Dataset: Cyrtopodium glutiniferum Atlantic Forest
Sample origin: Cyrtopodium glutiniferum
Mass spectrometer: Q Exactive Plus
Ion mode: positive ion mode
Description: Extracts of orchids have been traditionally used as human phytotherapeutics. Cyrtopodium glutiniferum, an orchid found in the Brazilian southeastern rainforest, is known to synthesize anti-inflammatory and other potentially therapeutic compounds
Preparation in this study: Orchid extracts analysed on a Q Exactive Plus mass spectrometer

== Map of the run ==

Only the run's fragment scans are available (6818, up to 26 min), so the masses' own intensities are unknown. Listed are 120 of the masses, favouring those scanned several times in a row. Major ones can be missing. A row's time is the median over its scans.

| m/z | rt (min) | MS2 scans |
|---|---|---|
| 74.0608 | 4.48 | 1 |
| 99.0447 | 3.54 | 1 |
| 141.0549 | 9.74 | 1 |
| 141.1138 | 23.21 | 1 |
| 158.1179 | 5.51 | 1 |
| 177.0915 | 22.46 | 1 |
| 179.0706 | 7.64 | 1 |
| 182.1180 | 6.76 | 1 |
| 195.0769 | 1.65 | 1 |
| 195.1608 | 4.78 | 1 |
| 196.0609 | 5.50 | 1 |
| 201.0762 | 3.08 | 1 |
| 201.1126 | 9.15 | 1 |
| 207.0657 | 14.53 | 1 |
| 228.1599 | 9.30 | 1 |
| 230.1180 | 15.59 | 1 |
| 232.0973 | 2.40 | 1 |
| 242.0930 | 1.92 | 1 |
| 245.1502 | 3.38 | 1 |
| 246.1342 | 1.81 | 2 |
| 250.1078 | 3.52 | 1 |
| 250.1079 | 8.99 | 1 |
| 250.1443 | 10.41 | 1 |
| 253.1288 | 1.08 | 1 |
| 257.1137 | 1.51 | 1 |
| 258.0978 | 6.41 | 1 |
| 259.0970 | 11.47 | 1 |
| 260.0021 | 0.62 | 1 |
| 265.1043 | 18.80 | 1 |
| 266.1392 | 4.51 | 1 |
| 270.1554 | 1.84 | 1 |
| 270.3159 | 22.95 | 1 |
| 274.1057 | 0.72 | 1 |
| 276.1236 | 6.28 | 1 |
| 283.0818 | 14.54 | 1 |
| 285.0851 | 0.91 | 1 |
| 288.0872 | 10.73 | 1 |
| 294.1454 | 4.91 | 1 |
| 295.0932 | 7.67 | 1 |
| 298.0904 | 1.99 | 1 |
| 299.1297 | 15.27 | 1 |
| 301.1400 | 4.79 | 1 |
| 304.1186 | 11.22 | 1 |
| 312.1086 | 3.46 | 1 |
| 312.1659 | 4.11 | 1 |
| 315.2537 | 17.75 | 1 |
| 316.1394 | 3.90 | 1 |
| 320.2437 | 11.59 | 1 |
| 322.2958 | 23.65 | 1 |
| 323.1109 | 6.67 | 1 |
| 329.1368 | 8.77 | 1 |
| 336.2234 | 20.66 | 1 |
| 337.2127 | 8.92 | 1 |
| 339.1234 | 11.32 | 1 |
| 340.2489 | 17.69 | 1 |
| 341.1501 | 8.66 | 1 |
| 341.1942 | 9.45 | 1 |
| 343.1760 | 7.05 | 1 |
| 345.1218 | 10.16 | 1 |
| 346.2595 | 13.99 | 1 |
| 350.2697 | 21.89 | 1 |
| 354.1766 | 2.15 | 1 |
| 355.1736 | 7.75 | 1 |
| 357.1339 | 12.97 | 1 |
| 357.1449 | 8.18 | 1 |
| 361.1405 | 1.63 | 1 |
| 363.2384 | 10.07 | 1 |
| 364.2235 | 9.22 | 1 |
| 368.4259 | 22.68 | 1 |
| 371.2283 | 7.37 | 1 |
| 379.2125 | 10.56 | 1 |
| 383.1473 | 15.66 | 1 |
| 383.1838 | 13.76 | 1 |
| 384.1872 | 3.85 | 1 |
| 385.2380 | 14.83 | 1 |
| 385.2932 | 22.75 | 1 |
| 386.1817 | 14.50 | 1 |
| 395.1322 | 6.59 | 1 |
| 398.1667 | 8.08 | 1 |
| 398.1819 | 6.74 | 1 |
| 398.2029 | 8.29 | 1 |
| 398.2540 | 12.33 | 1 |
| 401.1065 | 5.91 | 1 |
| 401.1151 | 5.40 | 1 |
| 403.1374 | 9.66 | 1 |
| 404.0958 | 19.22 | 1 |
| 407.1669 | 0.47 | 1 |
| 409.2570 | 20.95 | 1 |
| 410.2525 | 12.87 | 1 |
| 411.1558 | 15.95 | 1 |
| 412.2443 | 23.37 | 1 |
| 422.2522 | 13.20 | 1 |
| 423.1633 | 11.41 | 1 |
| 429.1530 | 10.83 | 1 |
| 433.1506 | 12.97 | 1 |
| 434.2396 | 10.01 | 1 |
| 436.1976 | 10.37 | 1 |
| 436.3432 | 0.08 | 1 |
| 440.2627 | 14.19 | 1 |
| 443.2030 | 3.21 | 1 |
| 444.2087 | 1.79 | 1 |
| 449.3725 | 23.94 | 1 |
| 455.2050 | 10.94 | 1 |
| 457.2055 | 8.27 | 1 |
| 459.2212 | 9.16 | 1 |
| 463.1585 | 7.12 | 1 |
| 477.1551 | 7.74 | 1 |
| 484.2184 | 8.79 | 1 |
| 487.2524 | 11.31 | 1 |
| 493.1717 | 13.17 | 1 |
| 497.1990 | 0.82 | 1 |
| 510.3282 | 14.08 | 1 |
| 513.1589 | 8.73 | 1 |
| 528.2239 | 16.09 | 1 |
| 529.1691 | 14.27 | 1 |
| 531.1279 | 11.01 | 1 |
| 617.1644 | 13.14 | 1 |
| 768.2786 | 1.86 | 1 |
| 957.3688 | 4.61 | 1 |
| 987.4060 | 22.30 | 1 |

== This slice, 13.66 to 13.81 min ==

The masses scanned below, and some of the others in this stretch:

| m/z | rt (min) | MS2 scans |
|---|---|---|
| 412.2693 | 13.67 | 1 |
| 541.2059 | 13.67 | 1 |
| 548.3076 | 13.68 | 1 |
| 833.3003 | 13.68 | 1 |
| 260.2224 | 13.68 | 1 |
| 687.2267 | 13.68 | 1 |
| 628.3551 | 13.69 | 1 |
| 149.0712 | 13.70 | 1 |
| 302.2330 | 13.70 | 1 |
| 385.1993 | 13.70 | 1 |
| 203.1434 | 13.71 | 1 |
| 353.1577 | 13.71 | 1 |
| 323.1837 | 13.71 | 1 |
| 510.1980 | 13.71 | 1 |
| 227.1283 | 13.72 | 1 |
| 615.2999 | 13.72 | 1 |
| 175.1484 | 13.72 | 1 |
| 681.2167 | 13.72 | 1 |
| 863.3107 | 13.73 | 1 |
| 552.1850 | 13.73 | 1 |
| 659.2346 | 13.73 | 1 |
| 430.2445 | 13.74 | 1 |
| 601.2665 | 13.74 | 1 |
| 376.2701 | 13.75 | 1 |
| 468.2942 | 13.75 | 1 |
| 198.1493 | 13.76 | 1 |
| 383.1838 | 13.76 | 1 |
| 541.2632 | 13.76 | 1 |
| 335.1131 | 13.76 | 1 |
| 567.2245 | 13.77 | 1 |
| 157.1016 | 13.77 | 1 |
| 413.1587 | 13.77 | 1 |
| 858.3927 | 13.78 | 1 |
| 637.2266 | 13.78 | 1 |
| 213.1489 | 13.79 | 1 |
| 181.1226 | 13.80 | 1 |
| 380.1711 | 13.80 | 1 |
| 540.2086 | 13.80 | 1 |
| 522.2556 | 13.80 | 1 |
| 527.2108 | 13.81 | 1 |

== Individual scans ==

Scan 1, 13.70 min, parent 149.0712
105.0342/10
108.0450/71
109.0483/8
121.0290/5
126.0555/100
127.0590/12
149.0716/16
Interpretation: Tentative composition C8H9N2O+. Much of the strong signal is not assigned to this ion.

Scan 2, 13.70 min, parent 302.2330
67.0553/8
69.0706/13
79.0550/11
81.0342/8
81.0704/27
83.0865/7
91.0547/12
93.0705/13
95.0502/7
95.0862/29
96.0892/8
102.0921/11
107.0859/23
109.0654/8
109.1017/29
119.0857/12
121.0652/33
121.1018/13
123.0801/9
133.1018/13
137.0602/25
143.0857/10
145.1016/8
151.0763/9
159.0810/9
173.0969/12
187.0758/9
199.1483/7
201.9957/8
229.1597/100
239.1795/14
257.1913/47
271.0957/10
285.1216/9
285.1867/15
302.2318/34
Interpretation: Composition C16H32NO4+; not identified further. A better scan would help confirm this.
Fragment ions: m/z 67.0553 C5H7+; m/z 69.0706 C5H9+; m/z 79.0550 C6H7+; m/z 81.0342 C5H5O+; m/z 81.0704 C6H9+; m/z 83.0865 C6H11+; m/z 91.0547 C7H7+; m/z 93.0705 C7H9+; m/z 95.0502 C6H7O+; m/z 95.0862 C7H11+; m/z 102.0921 C5H12NO+; m/z 107.0859 C8H11+; m/z 109.0654 C7H9O+; m/z 109.1017 C8H13+ (loss of C8H19NO4); m/z 119.0857 C9H11+; m/z 121.0652 C8H9O+; m/z 121.1018 C9H13+; m/z 123.0801 C8H11O+; m/z 133.1018 C10H13+; m/z 137.0602 C8H9O2+; m/z 143.0857 C11H11+; m/z 145.1016 C11H13+; m/z 151.0763 C9H11O2+; m/z 159.0810 C11H11O+; m/z 199.1483 C15H19+; m/z 302.2318 precursor

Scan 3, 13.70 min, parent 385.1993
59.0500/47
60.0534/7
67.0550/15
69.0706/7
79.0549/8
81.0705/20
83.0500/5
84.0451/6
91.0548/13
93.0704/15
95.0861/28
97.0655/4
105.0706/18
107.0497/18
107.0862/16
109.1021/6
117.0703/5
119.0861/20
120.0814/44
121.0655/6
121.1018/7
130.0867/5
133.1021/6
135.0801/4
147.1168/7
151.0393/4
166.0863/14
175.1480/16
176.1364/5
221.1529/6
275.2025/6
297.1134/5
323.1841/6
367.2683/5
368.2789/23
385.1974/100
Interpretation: By mass alone: 151.0393 C8H7O3+, 133.1021 C10H13+, 130.0867 C6H12NO2+, 121.1018 C9H13+, 121.0655 C8H9O+, 120.0814 C8H10N+, 119.0861 C9H11+, 117.0703 C9H9+, 109.1021 C8H13+, 107.0862 C8H11+, 107.0497 C7H7O+, 105.0706 C8H9+, 97.0655 C6H9O+, 95.0861 C7H11+, 93.0704 C7H9+, 91.0548 C7H7+, 84.0451 C4H6NO+, 83.0500 C5H7O+, 81.0705 C6H9+, 79.0549 C6H7+, 69.0706 C5H9+, 67.0550 C5H7+. Often a marker: 120.0814 (phenylalanine immonium), 91.0548 (benzyl or tropylium); isomers are possible.

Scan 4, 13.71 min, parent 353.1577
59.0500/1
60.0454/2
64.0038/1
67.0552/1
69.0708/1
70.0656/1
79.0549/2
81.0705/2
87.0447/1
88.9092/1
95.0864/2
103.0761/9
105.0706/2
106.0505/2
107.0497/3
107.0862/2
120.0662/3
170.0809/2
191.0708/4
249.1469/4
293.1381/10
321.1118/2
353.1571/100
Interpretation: Precursor loses C2H4O2 to 293.1381. By mass alone: 120.0662 C4H10NO3+, 107.0862 C8H11+, 107.0497 C7H7O+, 106.0505 C3H8NO3+, 105.0706 C8H9+, 103.0761 C5H11O2+, 95.0864 C7H11+, 87.0447 C4H7O2+, 81.0705 C6H9+, 79.0549 C6H7+, 70.0656 C4H8N+.

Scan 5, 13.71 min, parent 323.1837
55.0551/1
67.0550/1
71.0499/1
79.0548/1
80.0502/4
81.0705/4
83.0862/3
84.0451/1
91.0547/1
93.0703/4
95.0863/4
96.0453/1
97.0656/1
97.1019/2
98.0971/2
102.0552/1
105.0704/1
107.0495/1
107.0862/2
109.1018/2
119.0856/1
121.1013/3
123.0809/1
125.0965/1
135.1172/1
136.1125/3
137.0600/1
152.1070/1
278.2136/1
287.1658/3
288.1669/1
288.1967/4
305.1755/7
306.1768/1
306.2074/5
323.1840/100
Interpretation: C16H28NaO5+; most likely C16H28O5 as [M+Na]+. No structure assigned.
Fragment ions: m/z 55.0551 C4H7+; m/z 67.0550 C5H7+; m/z 71.0499 C4H7O+; m/z 79.0548 C6H7+; m/z 81.0705 C6H9+; m/z 83.0862 C6H11+; m/z 91.0547 C7H7+; m/z 93.0703 C7H9+; m/z 95.0863 C7H11+; m/z 97.0656 C6H9O+; m/z 97.1019 C7H13+; m/z 105.0704 C8H9+; m/z 107.0495 C7H7O+; m/z 107.0862 C8H11+; m/z 109.1018 C8H13+; m/z 119.0856 C9H11+; m/z 121.1013 C9H13+; m/z 123.0809 C8H11O+; m/z 125.0965 C8H13O+ (loss of C8H15NaO4); m/z 135.1172 C10H15+ (loss of C6H13NaO5); m/z 137.0600 C8H9O2+; m/z 323.1840 precursor

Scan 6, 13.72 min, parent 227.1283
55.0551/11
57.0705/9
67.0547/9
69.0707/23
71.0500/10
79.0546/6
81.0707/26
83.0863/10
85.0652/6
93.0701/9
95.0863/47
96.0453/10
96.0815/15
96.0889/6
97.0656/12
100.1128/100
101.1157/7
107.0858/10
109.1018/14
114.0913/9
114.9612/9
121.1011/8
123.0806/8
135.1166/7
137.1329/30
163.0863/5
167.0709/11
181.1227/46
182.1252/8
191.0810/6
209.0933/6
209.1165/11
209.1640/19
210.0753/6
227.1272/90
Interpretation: Precursor loses CH2O2 to 181.1227, C5H8O4 to 95.0863, C6H10O4 to 81.0707. By mass alone: 137.1329 C10H17+, 109.1018 C8H13+, 107.0858 C8H11+, 97.0656 C6H9O+, 96.0815 C6H10N+, 95.0863 C7H11+, 93.0701 C7H9+, 85.0652 C5H9O+, 83.0863 C6H11+, 81.0707 C6H9+, 79.0546 C6H7+, 71.0500 C4H7O+, 67.0547 C5H7+, 57.0705 C4H9+.

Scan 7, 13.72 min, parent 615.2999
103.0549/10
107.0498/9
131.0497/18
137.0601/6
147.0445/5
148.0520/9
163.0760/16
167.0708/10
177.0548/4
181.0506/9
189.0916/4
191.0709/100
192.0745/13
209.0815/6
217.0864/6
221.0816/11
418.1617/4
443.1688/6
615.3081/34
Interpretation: By mass alone: 107.0498 C7H7O+, 103.0549 C8H7+.

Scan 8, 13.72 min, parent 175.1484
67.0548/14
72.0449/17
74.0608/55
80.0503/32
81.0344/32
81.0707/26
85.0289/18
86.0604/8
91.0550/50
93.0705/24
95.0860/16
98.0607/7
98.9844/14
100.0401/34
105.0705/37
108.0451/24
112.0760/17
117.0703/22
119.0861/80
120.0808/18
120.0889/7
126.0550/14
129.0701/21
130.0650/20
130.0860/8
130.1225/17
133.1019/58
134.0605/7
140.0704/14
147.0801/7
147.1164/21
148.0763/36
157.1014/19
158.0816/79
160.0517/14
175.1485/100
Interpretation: Precursor loses C2H4 to 147.1164, C3H6 to 133.1019, C4H8 to 119.0861. By mass alone: 133.1019 C10H13+, 119.0861 C9H11+, 117.0703 C9H9+, 105.0705 C8H9+, 95.0860 C7H11+, 93.0705 C7H9+, 91.0550 C7H7+, 81.0707 C6H9+, 67.0548 C5H7+. Often a marker: 91.0550 (benzyl or tropylium); isomers are possible.

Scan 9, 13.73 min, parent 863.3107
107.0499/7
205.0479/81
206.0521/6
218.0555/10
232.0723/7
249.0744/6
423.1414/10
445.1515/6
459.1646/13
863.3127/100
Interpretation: Tentative composition C43H52NaO17+.
Candidates for C43H52O17 [M+Na]+, with the chance of each: COc1cc(C(O)C(CO)Oc2c(OC)cc(C(O)C(CO)Oc3c(OC)cc(C4Oc5c(OC)cc(C=CCO)cc5C4CO)cc3OC)cc2OC)cc(OC)c1O (in silico) 0.13; something else 0.87
Fragment ions: m/z 107.0499 C7H7O+; m/z 205.0479 C9H10NaO4+; m/z 218.0555 C10H11NaO4+•; m/z 249.0744 C11H14NaO5+; m/z 423.1414 C31H19O2+; m/z 445.1515 C23H25O9+; m/z 459.1646 C22H28NaO9+; m/z 863.3127 precursor

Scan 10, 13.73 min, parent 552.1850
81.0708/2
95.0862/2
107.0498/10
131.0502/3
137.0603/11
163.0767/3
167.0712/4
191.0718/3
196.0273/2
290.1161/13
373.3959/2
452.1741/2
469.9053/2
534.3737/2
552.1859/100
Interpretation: Tentative formulas, best first: C27H31NNaO10+, score 0.65. Top candidate: [M+Na]+ of C27H31NO10. Under C27H31NNaO10+: fragments: 452.1741 C25H26NO7+, 290.1161 C17H17NNaO2+, 191.0718 C11H11O3+, 167.0712 C9H11O3+, 163.0767 C10H11O2+, 137.0603 C8H9O2+, 131.0502 C9H7O+, 107.0498 C7H7O+, 95.0862 C7H11+, 81.0708 C6H9+.

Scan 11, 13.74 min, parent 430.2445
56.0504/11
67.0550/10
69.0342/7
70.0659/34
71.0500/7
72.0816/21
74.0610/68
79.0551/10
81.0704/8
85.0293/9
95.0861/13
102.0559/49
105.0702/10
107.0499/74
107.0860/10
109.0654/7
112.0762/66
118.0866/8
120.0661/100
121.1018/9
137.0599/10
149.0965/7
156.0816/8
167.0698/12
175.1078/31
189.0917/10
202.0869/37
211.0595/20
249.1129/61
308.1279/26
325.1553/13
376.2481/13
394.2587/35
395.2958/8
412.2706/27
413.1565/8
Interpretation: Tentative composition C21H36NO8+.
Fragment ions: m/z 56.0504 C3H6N+; m/z 67.0550 C5H7+; m/z 69.0342 C4H5O+; m/z 70.0659 C4H8N+; m/z 71.0500 C4H7O+; m/z 72.0816 C4H10N+; m/z 74.0610 C3H8NO+; m/z 79.0551 C6H7+; m/z 81.0704 C6H9+; m/z 85.0293 C4H5O2+; m/z 95.0861 C7H11+; m/z 102.0559 C4H8NO2+; m/z 105.0702 C8H9+; m/z 107.0499 C7H7O+; m/z 107.0860 C8H11+; m/z 109.0654 C7H9O+; m/z 112.0762 C6H10NO+; m/z 118.0866 C5H12NO2+; m/z 120.0661 C4H10NO3+; m/z 121.1018 C9H13+; m/z 137.0599 C8H9O2+; m/z 149.0965 C10H13O+; m/z 156.0816 C11H10N+; m/z 189.0917 C12H13O2+; m/z 202.0869 C12H12NO2+

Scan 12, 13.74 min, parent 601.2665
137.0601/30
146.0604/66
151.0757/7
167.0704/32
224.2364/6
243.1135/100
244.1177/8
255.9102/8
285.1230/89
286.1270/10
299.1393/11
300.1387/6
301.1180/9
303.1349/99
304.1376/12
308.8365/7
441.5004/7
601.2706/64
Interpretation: Tentative composition C33H37N4O7+. The call may need more than this one scan.
Fragment ions: m/z 137.0601 C8H9O2+; m/z 146.0604 C9H8NO+; m/z 151.0757 C9H11O2+; m/z 167.0704 C9H11O3+; m/z 243.1135 C14H15N2O2+; m/z 285.1230 C13H19NO6+•; m/z 303.1349 C16H19N2O4+; m/z 601.2706 precursor

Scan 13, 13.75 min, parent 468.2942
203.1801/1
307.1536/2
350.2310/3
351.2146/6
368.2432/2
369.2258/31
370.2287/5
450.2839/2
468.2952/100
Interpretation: C23H43NNaO7+; most likely C23H43NO7 as [M+Na]+. No structure assigned. Another ion of the same compound would help confirm this.
Fragment ions: m/z 203.1801 C15H23+; m/z 307.1536 C15H24NaO5+ (loss of C8H19NO2); m/z 368.2432 C18H35NNaO5+ (loss of C5H8O2); m/z 369.2258 C18H34NaO6+ (loss of C5H9NO); m/z 450.2839 C23H41NNaO6+ (loss of H2O); m/z 468.2952 precursor

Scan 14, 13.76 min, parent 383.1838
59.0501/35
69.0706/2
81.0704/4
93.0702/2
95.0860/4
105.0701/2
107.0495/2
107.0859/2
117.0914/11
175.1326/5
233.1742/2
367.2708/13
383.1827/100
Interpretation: By mass alone: 117.0914 C6H13O2+, 107.0859 C8H11+, 107.0495 C7H7O+, 95.0860 C7H11+, 93.0702 C7H9+, 81.0704 C6H9+.

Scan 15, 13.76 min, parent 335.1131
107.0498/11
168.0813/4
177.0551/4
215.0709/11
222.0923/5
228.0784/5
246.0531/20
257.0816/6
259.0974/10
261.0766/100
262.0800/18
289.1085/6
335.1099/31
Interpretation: C17H19O7+; most likely C17H18O7 as [M+H]+. No structure assigned.
Fragment ions: m/z 107.0498 C7H7O+; m/z 177.0551 C10H9O3+ (loss of C7H10O4); m/z 215.0709 C13H11O3+ (loss of C4H8O4); m/z 246.0531 C13H10O5+•; m/z 257.0816 C15H13O4+ (loss of C2H6O3); m/z 259.0974 C15H15O4+ (loss of C2H4O3); m/z 261.0766 C14H13O5+ (loss of C3H6O2); m/z 289.1085 C16H17O5+ (loss of CH2O2)

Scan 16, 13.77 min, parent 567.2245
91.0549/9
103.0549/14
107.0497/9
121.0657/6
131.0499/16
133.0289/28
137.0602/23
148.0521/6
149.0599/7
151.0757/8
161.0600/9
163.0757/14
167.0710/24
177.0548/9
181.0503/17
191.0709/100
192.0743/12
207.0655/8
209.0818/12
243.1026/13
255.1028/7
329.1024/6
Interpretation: By mass alone: 121.0657 C8H9O+, 107.0497 C7H7O+, 103.0549 C8H7+, 91.0549 C7H7+.

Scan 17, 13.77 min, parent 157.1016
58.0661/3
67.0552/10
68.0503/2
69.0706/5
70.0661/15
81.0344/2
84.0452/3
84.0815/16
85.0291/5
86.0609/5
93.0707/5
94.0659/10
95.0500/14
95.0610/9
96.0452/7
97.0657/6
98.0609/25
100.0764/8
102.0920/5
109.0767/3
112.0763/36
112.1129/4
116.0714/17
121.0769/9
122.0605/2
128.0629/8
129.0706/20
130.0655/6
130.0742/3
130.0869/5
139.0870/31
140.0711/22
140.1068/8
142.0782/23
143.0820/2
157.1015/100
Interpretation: Precursor loses C2H4 to 129.0706. By mass alone: 129.0706 C10H9+.

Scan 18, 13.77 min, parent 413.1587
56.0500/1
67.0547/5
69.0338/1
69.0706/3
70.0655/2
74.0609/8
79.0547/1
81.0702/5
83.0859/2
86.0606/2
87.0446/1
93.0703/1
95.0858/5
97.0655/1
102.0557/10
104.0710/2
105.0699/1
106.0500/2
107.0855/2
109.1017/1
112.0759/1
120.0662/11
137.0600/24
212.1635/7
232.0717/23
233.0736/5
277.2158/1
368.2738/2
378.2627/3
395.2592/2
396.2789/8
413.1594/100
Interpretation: C21H26NaO7+; most likely C21H26O7 as [M+Na]+. No structure assigned.
Fragment ions: m/z 67.0547 C5H7+; m/z 69.0338 C4H5O+; m/z 69.0706 C5H9+; m/z 79.0547 C6H7+; m/z 81.0702 C6H9+; m/z 83.0859 C6H11+; m/z 87.0446 C4H7O2+; m/z 93.0703 C7H9+; m/z 95.0858 C7H11+; m/z 97.0655 C6H9O+; m/z 105.0699 C8H9+; m/z 107.0855 C8H11+; m/z 109.1017 C8H13+; m/z 137.0600 C8H9O2+; m/z 232.0717 C11H13NaO4+•; m/z 413.1594 precursor

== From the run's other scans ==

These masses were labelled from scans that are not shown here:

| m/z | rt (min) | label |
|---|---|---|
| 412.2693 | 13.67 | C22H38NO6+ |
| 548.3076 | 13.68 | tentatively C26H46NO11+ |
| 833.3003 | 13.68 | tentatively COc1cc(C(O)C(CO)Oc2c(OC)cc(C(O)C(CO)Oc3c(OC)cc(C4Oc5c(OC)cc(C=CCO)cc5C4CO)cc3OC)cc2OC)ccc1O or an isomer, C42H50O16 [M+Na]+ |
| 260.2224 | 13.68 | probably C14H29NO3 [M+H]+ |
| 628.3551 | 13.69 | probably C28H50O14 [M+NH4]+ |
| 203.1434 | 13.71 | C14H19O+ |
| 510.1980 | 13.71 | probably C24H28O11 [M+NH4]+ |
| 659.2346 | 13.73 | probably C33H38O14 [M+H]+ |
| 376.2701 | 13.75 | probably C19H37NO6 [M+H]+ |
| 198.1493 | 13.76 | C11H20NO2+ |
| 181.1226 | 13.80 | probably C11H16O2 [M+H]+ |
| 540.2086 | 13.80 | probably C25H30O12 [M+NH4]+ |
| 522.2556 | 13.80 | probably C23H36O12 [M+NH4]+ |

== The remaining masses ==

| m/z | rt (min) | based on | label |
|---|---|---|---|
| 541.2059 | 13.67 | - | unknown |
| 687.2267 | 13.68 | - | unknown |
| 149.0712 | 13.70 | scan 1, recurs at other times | tentatively C8H9N2O+ (the spectrum may be mixed) (perhaps background, or a peak's tail) |
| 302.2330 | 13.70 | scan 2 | probably C16H32NO4+ |
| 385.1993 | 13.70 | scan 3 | unknown |
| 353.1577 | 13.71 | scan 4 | unknown |
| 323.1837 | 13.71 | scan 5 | probably C16H28O5 [M+Na]+ |
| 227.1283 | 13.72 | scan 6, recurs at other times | unknown (perhaps background, or a peak's tail) |
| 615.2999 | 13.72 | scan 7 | unknown |
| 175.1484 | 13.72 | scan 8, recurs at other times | unknown (perhaps background, or a peak's tail) |
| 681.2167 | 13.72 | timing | probably [M+Na]+ of the molecule that gives 659.2346 (C33H38O14) |
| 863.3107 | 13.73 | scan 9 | tentatively C43H52NaO17+ |
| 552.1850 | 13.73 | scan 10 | unknown |
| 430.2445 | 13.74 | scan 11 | tentatively C21H36NO8+ |
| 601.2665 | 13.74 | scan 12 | tentatively C33H37N4O7+ |
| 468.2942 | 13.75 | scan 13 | probably C23H43NO7 [M+Na]+ |
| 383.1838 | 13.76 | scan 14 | unknown |
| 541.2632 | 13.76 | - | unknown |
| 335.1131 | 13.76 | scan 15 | probably C17H18O7 [M+H]+ |
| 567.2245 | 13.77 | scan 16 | unknown |
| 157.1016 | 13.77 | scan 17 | unknown |
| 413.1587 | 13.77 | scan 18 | probably C21H26O7 [M+Na]+ |
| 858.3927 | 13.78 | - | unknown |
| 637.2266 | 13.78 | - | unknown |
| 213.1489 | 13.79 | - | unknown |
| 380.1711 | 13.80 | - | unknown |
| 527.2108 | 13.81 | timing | probably [M+Na]+ of the molecule that gives 522.2556 (C23H36O12) |

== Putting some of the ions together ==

- At 13.73 min, 2 masses probably come from one molecule, C33H38O14: 659.2346 [M+H]+ and 681.2167 [M+Na]+.
- At 13.80 min, 2 masses probably come from one molecule, C23H36O12: 522.2556 [M+NH4]+ and 527.2108 [M+Na]+.